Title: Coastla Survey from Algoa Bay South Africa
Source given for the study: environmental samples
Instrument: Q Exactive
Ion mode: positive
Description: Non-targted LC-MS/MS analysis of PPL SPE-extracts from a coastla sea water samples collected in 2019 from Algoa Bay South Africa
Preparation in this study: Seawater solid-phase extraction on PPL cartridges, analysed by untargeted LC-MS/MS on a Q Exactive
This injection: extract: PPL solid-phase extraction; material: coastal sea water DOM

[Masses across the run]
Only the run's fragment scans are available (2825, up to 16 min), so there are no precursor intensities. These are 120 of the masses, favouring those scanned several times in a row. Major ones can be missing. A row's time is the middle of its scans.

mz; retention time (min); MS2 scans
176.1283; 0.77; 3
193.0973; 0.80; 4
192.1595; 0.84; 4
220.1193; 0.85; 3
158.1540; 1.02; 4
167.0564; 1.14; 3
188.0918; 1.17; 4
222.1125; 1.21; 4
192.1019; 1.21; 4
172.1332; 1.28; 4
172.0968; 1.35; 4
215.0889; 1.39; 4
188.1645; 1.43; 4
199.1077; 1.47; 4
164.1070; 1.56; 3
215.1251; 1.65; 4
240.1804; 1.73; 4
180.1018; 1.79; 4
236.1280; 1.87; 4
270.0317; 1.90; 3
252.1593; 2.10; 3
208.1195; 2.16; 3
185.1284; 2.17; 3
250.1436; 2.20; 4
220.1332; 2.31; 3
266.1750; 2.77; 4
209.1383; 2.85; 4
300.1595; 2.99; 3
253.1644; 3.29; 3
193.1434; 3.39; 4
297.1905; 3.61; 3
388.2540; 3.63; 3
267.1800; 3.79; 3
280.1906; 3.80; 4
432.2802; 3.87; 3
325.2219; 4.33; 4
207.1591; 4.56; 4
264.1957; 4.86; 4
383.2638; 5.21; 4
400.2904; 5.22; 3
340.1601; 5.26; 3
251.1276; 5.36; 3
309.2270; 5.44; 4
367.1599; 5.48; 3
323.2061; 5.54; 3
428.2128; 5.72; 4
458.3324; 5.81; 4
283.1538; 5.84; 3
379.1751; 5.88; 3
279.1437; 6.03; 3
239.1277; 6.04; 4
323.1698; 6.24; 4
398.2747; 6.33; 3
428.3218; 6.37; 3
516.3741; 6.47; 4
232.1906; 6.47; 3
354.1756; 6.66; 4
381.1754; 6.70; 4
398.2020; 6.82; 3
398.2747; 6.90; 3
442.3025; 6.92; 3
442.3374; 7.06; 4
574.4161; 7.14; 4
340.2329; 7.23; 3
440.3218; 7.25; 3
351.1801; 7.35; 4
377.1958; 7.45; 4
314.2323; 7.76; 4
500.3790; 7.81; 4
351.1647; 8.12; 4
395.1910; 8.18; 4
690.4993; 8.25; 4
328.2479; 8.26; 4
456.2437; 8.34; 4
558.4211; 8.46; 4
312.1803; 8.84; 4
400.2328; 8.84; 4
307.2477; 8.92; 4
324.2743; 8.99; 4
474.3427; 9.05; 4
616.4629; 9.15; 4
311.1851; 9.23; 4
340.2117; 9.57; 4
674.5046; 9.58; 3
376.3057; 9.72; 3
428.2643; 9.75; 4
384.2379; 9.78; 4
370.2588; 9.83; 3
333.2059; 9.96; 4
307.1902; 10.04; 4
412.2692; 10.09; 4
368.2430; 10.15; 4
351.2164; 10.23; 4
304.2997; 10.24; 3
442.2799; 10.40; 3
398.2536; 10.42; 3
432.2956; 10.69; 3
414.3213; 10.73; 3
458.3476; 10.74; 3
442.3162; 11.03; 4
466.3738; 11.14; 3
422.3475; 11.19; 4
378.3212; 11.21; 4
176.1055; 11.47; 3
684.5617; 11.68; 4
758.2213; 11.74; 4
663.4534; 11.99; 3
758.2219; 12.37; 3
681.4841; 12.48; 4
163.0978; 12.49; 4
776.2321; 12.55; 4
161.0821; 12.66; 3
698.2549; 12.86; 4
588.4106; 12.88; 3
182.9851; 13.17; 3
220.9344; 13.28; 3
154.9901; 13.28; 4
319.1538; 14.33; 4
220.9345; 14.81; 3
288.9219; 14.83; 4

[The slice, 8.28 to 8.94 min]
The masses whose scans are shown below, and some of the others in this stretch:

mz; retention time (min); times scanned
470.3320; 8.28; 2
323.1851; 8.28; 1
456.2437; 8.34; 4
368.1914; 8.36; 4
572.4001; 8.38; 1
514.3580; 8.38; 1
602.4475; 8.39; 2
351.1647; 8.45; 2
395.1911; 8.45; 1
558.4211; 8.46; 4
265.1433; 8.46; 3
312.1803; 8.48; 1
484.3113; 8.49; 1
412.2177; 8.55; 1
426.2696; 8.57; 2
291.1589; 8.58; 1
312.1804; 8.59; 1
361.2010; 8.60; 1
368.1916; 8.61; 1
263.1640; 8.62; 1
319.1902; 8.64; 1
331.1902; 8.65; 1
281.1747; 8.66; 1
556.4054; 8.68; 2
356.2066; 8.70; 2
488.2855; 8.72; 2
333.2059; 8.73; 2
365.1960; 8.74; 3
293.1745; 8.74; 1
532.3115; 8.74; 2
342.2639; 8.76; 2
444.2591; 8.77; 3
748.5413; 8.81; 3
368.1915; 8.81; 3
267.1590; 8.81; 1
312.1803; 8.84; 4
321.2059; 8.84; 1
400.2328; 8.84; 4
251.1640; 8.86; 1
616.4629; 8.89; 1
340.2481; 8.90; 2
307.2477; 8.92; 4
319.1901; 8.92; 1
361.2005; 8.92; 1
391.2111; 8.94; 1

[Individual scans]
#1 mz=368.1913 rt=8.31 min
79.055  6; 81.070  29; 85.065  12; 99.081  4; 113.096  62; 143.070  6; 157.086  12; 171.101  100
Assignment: Likely formula C15H26O9 ([M+NH4]+, ion C15H30NO9+).
Structure candidates for C15H26O9 [M+NH4]+, most likely first: 0.15 2,2-bis(ethoxycarbonyloxymethyl)butyl ethyl carbonate, CCOC(=O)OCC(CC)(COC(=O)OCC)COC(=O)OCC; 0.85 not listed
Peak formulas, by exact mass: 79.055 = C6H7+; 81.070 = C6H9+; 85.065 = C5H9O+; 99.081 = C6H11O+; 113.096 = C7H13O+; 143.070 = C7H11O3+; 157.086 = C8H13O3+; 171.101 = C9H15O3+

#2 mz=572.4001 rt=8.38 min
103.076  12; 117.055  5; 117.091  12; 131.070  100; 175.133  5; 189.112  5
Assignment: Likely formula C27H54O11 ([M+NH4]+, ion C27H58NO11+). Class: Organooxygen compounds.
Structure candidates for C27H54O11 [M+NH4]+, most likely first: 0.21 CC(O)COC(C)COC(C)COC(C)COC(C)COC(C)COC(C)COC(C)COC(C)C(=O)O (in silico); 0.06 CC(O)COC(C)COC(C)COC(C)C(=O)OC(C)COC(C)COC(C)COC(C)COC(C)CO; 0.04 CC(O)COC(C)COC(C)COC(C)COC(C)COC(C)COC(C)COC(C)COCCC(=O)O; 0.69 not listed
Peak formulas, by exact mass: 103.076 = C5H11O2+; 117.055 = C5H9O3+; 117.091 = C6H13O2+; 131.070 = C6H11O3+; 175.133 = C9H19O3+; 189.112 = C9H17O4+

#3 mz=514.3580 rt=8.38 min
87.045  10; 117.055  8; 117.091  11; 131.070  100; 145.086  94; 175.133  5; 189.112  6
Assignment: Likely formula C24H48O10 ([M+NH4]+, ion C24H52NO10+).
Peak formulas, by exact mass: 87.045 = C4H7O2+; 117.055 = C5H9O3+; 117.091 = C6H13O2+; 131.070 = C6H11O3+; 145.086 = C7H13O3+; 175.133 = C9H19O3+; 189.112 = C9H17O4+

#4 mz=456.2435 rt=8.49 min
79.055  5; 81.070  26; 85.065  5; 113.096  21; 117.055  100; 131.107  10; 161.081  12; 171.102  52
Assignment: Likely formula C19H34O11 ([M+NH4]+, ion C19H38NO11+).
Peak formulas, by exact mass: 79.055 = C6H7+; 81.070 = C6H9+; 85.065 = C5H9O+; 113.096 = C7H13O+; 117.055 = C5H9O3+; 131.107 = C7H15O2+; 161.081 = C7H13O4+; 171.102 = C9H15O3+

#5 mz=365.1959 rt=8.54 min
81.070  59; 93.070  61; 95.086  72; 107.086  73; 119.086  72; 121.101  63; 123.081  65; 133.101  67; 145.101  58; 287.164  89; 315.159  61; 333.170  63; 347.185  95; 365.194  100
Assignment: The ion is C20H29O6+.
Peak formulas, by exact mass: 81.070 = C6H9+; 93.070 = C7H9+; 95.086 = C7H11+; 107.086 = C8H11+; 119.086 = C9H11+; 123.081 = C8H11O+; 145.101 = C11H13+; 287.164 = C18H23O3+; 315.159 = C19H23O4+; 333.170 = C19H25O5+; 347.185 = C20H27O5+; 365.194 = precursor

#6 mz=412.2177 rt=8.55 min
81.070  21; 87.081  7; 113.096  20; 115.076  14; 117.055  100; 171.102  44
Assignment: Likely formula C17H30O10 ([M+NH4]+, ion C17H34NO10+).
Peak formulas, by exact mass: 81.070 = C6H9+; 87.081 = C5H11O+; 113.096 = C7H13O+; 115.076 = C6H11O2+; 117.055 = C5H9O3+; 171.102 = C9H15O3+

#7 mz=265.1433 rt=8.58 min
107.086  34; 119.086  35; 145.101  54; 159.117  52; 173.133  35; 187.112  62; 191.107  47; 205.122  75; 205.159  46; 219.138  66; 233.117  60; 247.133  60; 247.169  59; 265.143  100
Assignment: The ion is C15H21O4+.
Peak formulas, by exact mass: 107.086 = C8H11+; 119.086 = C9H11+; 145.101 = C11H13+; 159.117 = C12H15+; 173.133 = C13H17+; 187.112 = C13H15O+; 191.107 = C12H15O2+; 205.122 = C13H17O2+; 219.138 = C14H19O2+; 233.117 = C14H17O3+; 247.133 = C15H19O3+; 265.143 = precursor

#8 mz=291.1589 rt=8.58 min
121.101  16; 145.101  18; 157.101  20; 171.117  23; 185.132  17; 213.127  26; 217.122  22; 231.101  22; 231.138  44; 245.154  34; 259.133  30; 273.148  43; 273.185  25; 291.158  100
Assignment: The ion is C17H23O4+.
Peak formulas, by exact mass: 145.101 = C11H13+; 157.101 = C12H13+; 171.117 = C13H15+; 185.132 = C14H17+; 213.127 = C15H17O+; 217.122 = C14H17O2+; 231.101 = C14H15O3+; 231.138 = C15H19O2+; 245.154 = C16H21O2+; 259.133 = C16H19O3+; 273.148 = C17H21O3+; 291.158 = precursor

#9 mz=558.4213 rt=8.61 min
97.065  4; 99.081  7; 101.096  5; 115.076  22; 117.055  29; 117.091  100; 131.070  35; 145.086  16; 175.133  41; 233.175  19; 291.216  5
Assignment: Tentatively PPG (9), CC(O)COC(C)COC(C)COC(C)COC(C)COC(C)COC(C)COC(C)COC(C)CO or a related isomer (C27H56O10, [M+NH4]+).
Structure candidates for C27H56O10 [M+NH4]+, most likely first: 0.48 PPG (9), CC(O)COC(C)COC(C)COC(C)COC(C)COC(C)COC(C)COC(C)COC(C)CO; 0.52 not listed
Peak formulas, by exact mass: 97.065 = C6H9O+; 99.081 = C6H11O+; 101.096 = C6H13O+; 115.076 = C6H11O2+; 117.055 = C5H9O3+; 117.091 = C6H13O2+; 131.070 = C6H11O3+; 145.086 = C7H13O3+; 175.133 = C9H19O3+; 233.175 = C12H25O4+; 291.216 = C15H31O5+

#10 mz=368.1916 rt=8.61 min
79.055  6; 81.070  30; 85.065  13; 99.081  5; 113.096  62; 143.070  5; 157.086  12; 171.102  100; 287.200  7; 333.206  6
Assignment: Likely formula C15H26O9 ([M+NH4]+, ion C15H30NO9+).
Structure candidates for C15H26O9 [M+NH4]+, most likely first: 0.15 2,2-bis(ethoxycarbonyloxymethyl)butyl ethyl carbonate, CCOC(=O)OCC(CC)(COC(=O)OCC)COC(=O)OCC; 0.85 not listed
Peak formulas, by exact mass: 79.055 = C6H7+; 81.070 = C6H9+; 85.065 = C5H9O+; 99.081 = C6H11O+; 113.096 = C7H13O+; 143.070 = C7H11O3+; 157.086 = C8H13O3+; 171.102 = C9H15O3+

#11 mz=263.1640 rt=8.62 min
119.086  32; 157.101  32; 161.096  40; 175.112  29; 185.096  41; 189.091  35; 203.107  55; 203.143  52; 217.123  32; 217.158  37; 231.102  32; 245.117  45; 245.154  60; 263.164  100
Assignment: The ion is C16H23O3+.
Peak formulas, by exact mass: 119.086 = C9H11+; 157.101 = C12H13+; 161.096 = C11H13O+; 175.112 = C12H15O+; 185.096 = C13H13O+; 189.091 = C12H13O2+; 203.107 = C13H15O2+; 203.143 = C14H19O+; 217.123 = C14H17O2+; 217.158 = C15H21O+; 245.154 = C16H21O2+; 263.164 = precursor

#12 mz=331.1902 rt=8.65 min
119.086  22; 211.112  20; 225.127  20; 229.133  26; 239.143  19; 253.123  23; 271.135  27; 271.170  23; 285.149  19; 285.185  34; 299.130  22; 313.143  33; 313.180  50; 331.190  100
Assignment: The ion is C20H27O4+.
Peak formulas, by exact mass: 119.086 = C9H11+; 211.112 = C15H15O+; 225.127 = C16H17O+; 239.143 = C17H19O+; 253.123 = C17H17O2+; 271.170 = C18H23O2+; 285.149 = C18H21O3+; 285.185 = C19H25O2+; 313.180 = C20H25O3+; 331.190 = precursor

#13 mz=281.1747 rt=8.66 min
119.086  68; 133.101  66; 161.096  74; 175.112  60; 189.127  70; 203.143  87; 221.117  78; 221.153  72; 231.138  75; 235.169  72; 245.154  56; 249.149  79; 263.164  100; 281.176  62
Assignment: The ion is C16H25O4+.
Peak formulas, by exact mass: 119.086 = C9H11+; 161.096 = C11H13O+; 175.112 = C12H15O+; 189.127 = C13H17O+; 203.143 = C14H19O+; 221.117 = C13H17O3+; 231.138 = C15H19O2+; 235.169 = C15H23O2+; 245.154 = C16H21O2+; 249.149 = C15H21O3+; 263.164 = C16H23O3+; 281.176 = precursor

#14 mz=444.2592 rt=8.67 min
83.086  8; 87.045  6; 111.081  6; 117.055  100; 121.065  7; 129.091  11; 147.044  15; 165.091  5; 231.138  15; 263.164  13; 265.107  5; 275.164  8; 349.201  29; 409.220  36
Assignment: Likely formula C22H34O8 ([M+NH4]+, ion C22H38NO8+).
Peak formulas, by exact mass: 83.086 = C6H11+; 87.045 = C4H7O2+; 111.081 = C7H11O+; 117.055 = C5H9O3+; 121.065 = C8H9O+; 129.091 = C7H13O2+; 147.044 = C9H7O2+; 165.091 = C10H13O2+; 231.138 = C15H19O2+; 263.164 = C16H23O3+; 349.201 = C20H29O5+

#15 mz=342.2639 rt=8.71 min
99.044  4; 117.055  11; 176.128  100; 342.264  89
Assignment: Tentative composition C19H36NO4+.
Structure candidates for C19H36NO4 [M]+, most likely first: 0.12 CCCCCCCCC=CC(=O)OC(CC[N+](C)(C)C)CC(=O)O (in silico); 0.88 not listed
Peak formulas, by exact mass: 99.044 = C5H7O2+; 117.055 = C5H9O3+; 176.128 = C8H18NO3+; 342.264 = precursor

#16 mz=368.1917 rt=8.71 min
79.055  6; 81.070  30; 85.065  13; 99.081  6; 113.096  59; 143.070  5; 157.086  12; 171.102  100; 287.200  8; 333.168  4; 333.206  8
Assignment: Likely formula C15H26O9 ([M+NH4]+, ion C15H30NO9+).
Structure candidates for C15H26O9 [M+NH4]+, most likely first: 0.15 2,2-bis(ethoxycarbonyloxymethyl)butyl ethyl carbonate, CCOC(=O)OCC(CC)(COC(=O)OCC)COC(=O)OCC; 0.85 not listed
Peak formulas, by exact mass: 79.055 = C6H7+; 81.070 = C6H9+; 85.065 = C5H9O+; 99.081 = C6H11O+; 113.096 = C7H13O+; 143.070 = C7H11O3+; 157.086 = C8H13O3+; 171.102 = C9H15O3+

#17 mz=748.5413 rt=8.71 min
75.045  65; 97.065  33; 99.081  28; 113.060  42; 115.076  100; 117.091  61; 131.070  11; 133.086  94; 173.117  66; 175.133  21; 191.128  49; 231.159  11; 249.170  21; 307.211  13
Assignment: Likely formula C36H74O14 ([M+NH4]+, ion C36H78NO14+).
Peak formulas, by exact mass: 75.045 = C3H7O2+; 97.065 = C6H9O+; 99.081 = C6H11O+; 113.060 = C6H9O2+; 115.076 = C6H11O2+; 117.091 = C6H13O2+; 131.070 = C6H11O3+; 173.117 = C9H17O3+; 175.133 = C9H19O3+; 191.128 = C9H19O4+; 231.159 = C12H23O4+; 249.170 = C12H25O5+; 307.211 = C15H31O6+

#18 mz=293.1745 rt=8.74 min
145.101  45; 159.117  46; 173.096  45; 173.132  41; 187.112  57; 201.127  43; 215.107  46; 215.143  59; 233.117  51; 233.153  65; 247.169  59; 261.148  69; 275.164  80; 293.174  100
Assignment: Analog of parthenolide (C=C1C(=O)OC2C1CCC(C)=CCCC1(C)OC21); mass difference +44.0262, +C2H4O. So [M+H]+ of C17H24O4. The formula is firmer than the structure.
Peak formulas, by exact mass: 145.101 = C11H13+; 159.117 = C12H15+; 173.096 = C12H13O+; 187.112 = C13H15O+; 201.127 = C14H17O+; 215.107 = C14H15O2+; 215.143 = C15H19O+; 233.117 = C14H17O3+; 233.153 = C15H21O2+; 247.169 = C16H23O2+; 275.164 = C17H23O3+; 293.174 = precursor

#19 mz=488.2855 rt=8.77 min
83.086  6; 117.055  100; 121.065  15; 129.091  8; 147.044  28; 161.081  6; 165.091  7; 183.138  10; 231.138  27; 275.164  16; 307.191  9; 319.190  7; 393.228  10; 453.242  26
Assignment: Likely formula C24H38O9 ([M+NH4]+, ion C24H42NO9+).
Peak formulas, by exact mass: 83.086 = C6H11+; 117.055 = C5H9O3+; 121.065 = C8H9O+; 129.091 = C7H13O2+; 147.044 = C9H7O2+; 161.081 = C7H13O4+; 165.091 = C10H13O2+; 183.138 = C11H19O2+; 231.138 = C15H19O2+; 307.191 = C18H27O4+; 393.228 = C22H33O6+

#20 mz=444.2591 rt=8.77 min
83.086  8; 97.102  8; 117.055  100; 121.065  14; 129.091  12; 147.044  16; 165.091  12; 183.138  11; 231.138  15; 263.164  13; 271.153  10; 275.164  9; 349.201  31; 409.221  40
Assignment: Likely formula C22H34O8 ([M+NH4]+, ion C22H38NO8+).
Peak formulas, by exact mass: 83.086 = C6H11+; 97.102 = C7H13+; 117.055 = C5H9O3+; 121.065 = C8H9O+; 129.091 = C7H13O2+; 147.044 = C9H7O2+; 165.091 = C10H13O2+; 183.138 = C11H19O2+; 231.138 = C15H19O2+; 263.164 = C16H23O3+; 271.153 = C14H23O5+; 349.201 = C20H29O5+; 409.221 = C22H33O7+

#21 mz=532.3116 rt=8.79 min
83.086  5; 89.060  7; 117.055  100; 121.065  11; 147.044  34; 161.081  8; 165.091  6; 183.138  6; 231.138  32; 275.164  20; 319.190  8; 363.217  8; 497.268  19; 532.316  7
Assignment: Likely formula C26H42O10 ([M+NH4]+, ion C26H46NO10+).
Peak formulas, by exact mass: 83.086 = C6H11+; 89.060 = C4H9O2+; 117.055 = C5H9O3+; 121.065 = C8H9O+; 147.044 = C9H7O2+; 161.081 = C7H13O4+; 165.091 = C10H13O2+; 183.138 = C11H19O2+; 231.138 = C15H19O2+; 275.164 = C17H23O3+; 532.316 = precursor

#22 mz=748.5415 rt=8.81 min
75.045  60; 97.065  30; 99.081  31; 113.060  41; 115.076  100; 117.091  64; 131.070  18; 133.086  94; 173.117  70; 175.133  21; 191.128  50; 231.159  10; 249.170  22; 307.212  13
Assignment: Likely formula C36H74O14 ([M+NH4]+, ion C36H78NO14+).
Peak formulas, by exact mass: 75.045 = C3H7O2+; 97.065 = C6H9O+; 99.081 = C6H11O+; 113.060 = C6H9O2+; 115.076 = C6H11O2+; 117.091 = C6H13O2+; 131.070 = C6H11O3+; 173.117 = C9H17O3+; 175.133 = C9H19O3+; 191.128 = C9H19O4+; 231.159 = C12H23O4+; 249.170 = C12H25O5+; 307.212 = C15H31O6+

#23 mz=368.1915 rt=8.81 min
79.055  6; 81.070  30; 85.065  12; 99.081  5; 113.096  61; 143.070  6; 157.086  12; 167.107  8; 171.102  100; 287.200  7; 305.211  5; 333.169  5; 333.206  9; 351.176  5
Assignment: Likely formula C15H26O9 ([M+NH4]+, ion C15H30NO9+).
Structure candidates for C15H26O9 [M+NH4]+, most likely first: 0.15 2,2-bis(ethoxycarbonyloxymethyl)butyl ethyl carbonate, CCOC(=O)OCC(CC)(COC(=O)OCC)COC(=O)OCC; 0.85 not listed
Peak formulas, by exact mass: 79.055 = C6H7+; 81.070 = C6H9+; 85.065 = C5H9O+; 99.081 = C6H11O+; 113.096 = C7H13O+; 143.070 = C7H11O3+; 157.086 = C8H13O3+; 167.107 = C10H15O2+; 171.102 = C9H15O3+

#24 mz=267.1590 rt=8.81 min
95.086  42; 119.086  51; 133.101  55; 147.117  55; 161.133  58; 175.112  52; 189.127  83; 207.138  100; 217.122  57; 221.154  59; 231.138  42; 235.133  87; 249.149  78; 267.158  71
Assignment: The ion is C15H23O4+.
Peak formulas, by exact mass: 95.086 = C7H11+; 119.086 = C9H11+; 147.117 = C11H15+; 161.133 = C12H17+; 175.112 = C12H15O+; 189.127 = C13H17O+; 207.138 = C13H19O2+; 217.122 = C14H17O2+; 221.154 = C14H21O2+; 231.138 = C15H19O2+; 235.133 = C14H19O3+; 249.149 = C15H21O3+; 267.158 = precursor

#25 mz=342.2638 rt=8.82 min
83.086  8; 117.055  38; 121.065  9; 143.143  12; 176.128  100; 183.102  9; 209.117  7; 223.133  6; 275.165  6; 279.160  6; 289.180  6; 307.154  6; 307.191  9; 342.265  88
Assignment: Tentative composition C19H36NO4+.
Structure candidates for C19H36NO4 [M]+, most likely first: 0.12 CCCCCCCCC=CC(=O)OC(CC[N+](C)(C)C)CC(=O)O (in silico); 0.88 not listed
Peak formulas, by exact mass: 83.086 = C6H11+; 117.055 = C5H9O3+; 121.065 = C8H9O+; 143.143 = C9H19O+; 176.128 = C8H18NO3+; 183.102 = C10H15O3+; 342.265 = precursor

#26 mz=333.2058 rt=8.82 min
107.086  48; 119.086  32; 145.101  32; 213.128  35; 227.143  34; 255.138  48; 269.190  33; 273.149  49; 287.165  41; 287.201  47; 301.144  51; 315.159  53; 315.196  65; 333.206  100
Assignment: The ion is C20H29O4+.
Peak formulas, by exact mass: 107.086 = C8H11+; 119.086 = C9H11+; 145.101 = C11H13+; 213.128 = C15H17O+; 227.143 = C16H19O+; 255.138 = C17H19O2+; 269.190 = C19H25O+; 273.149 = C17H21O3+; 287.165 = C18H23O3+; 287.201 = C19H27O2+; 315.196 = C20H27O3+; 333.206 = precursor

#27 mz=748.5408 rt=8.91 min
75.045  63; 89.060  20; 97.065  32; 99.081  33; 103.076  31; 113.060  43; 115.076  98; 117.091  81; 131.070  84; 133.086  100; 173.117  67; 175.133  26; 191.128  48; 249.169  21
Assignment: Likely formula C36H74O14 ([M+NH4]+, ion C36H78NO14+).
Peak formulas, by exact mass: 75.045 = C3H7O2+; 89.060 = C4H9O2+; 97.065 = C6H9O+; 99.081 = C6H11O+; 103.076 = C5H11O2+; 113.060 = C6H9O2+; 115.076 = C6H11O2+; 117.091 = C6H13O2+; 131.070 = C6H11O3+; 173.117 = C9H17O3+; 175.133 = C9H19O3+; 191.128 = C9H19O4+; 249.169 = C12H25O5+

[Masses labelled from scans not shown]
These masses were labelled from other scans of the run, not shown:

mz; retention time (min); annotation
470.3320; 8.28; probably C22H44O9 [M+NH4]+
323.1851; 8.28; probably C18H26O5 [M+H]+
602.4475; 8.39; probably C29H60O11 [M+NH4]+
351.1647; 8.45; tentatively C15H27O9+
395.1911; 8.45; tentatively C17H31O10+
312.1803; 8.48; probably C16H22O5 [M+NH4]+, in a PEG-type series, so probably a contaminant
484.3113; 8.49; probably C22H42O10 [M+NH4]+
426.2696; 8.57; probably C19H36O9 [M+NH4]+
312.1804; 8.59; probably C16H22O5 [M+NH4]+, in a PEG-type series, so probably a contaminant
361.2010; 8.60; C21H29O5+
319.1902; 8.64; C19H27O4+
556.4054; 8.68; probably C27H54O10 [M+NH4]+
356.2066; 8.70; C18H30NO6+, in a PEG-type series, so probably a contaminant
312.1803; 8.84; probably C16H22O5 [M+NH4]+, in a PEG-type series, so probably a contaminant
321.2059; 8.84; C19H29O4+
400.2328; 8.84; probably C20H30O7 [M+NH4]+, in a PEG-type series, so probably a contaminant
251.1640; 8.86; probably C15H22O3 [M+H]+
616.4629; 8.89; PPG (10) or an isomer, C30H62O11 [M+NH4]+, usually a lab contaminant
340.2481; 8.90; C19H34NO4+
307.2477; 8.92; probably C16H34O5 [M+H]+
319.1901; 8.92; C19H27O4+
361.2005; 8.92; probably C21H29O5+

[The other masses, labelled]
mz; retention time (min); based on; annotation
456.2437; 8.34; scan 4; probably C19H34O11 [M+NH4]+
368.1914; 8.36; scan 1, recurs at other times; probably C15H26O9 [M+NH4]+ (perhaps background, or a peak's tail)
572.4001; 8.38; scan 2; probably C27H54O11 [M+NH4]+
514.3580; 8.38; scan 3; probably C24H48O10 [M+NH4]+
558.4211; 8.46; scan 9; tentatively PPG (9) or an isomer, C27H56O10 [M+NH4]+, usually a lab contaminant
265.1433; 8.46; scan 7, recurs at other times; C15H21O4+ (perhaps background, or a peak's tail)
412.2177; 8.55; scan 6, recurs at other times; probably C17H30O10 [M+NH4]+ (perhaps background, or a peak's tail)
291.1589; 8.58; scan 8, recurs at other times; C17H23O4+ (perhaps background, or a peak's tail)
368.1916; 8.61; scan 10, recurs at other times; probably C15H26O9 [M+NH4]+ (perhaps background, or a peak's tail)
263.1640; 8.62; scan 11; C16H23O3+
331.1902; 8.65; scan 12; C20H27O4+
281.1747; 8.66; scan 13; C16H25O4+
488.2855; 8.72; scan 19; probably C24H38O9 [M+NH4]+, in a PEG-type series, so probably a contaminant
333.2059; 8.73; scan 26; C20H29O4+
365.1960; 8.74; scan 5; C20H29O6+
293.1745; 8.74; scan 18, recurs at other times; probably C17H24O4 [M+H]+ (perhaps background, or a peak's tail)
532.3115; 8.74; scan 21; probably C26H42O10 [M+NH4]+, in a PEG-type series, so probably a contaminant
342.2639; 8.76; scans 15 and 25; tentatively C19H36NO4+
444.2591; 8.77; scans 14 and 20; probably C22H34O8 [M+NH4]+, in a PEG-type series, so probably a contaminant
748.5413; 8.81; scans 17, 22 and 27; probably C36H74O14 [M+NH4]+
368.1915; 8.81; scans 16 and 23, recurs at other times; probably C15H26O9 [M+NH4]+ (perhaps background, or a peak's tail)
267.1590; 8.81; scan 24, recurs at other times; C15H23O4+ (perhaps background, or a peak's tail)
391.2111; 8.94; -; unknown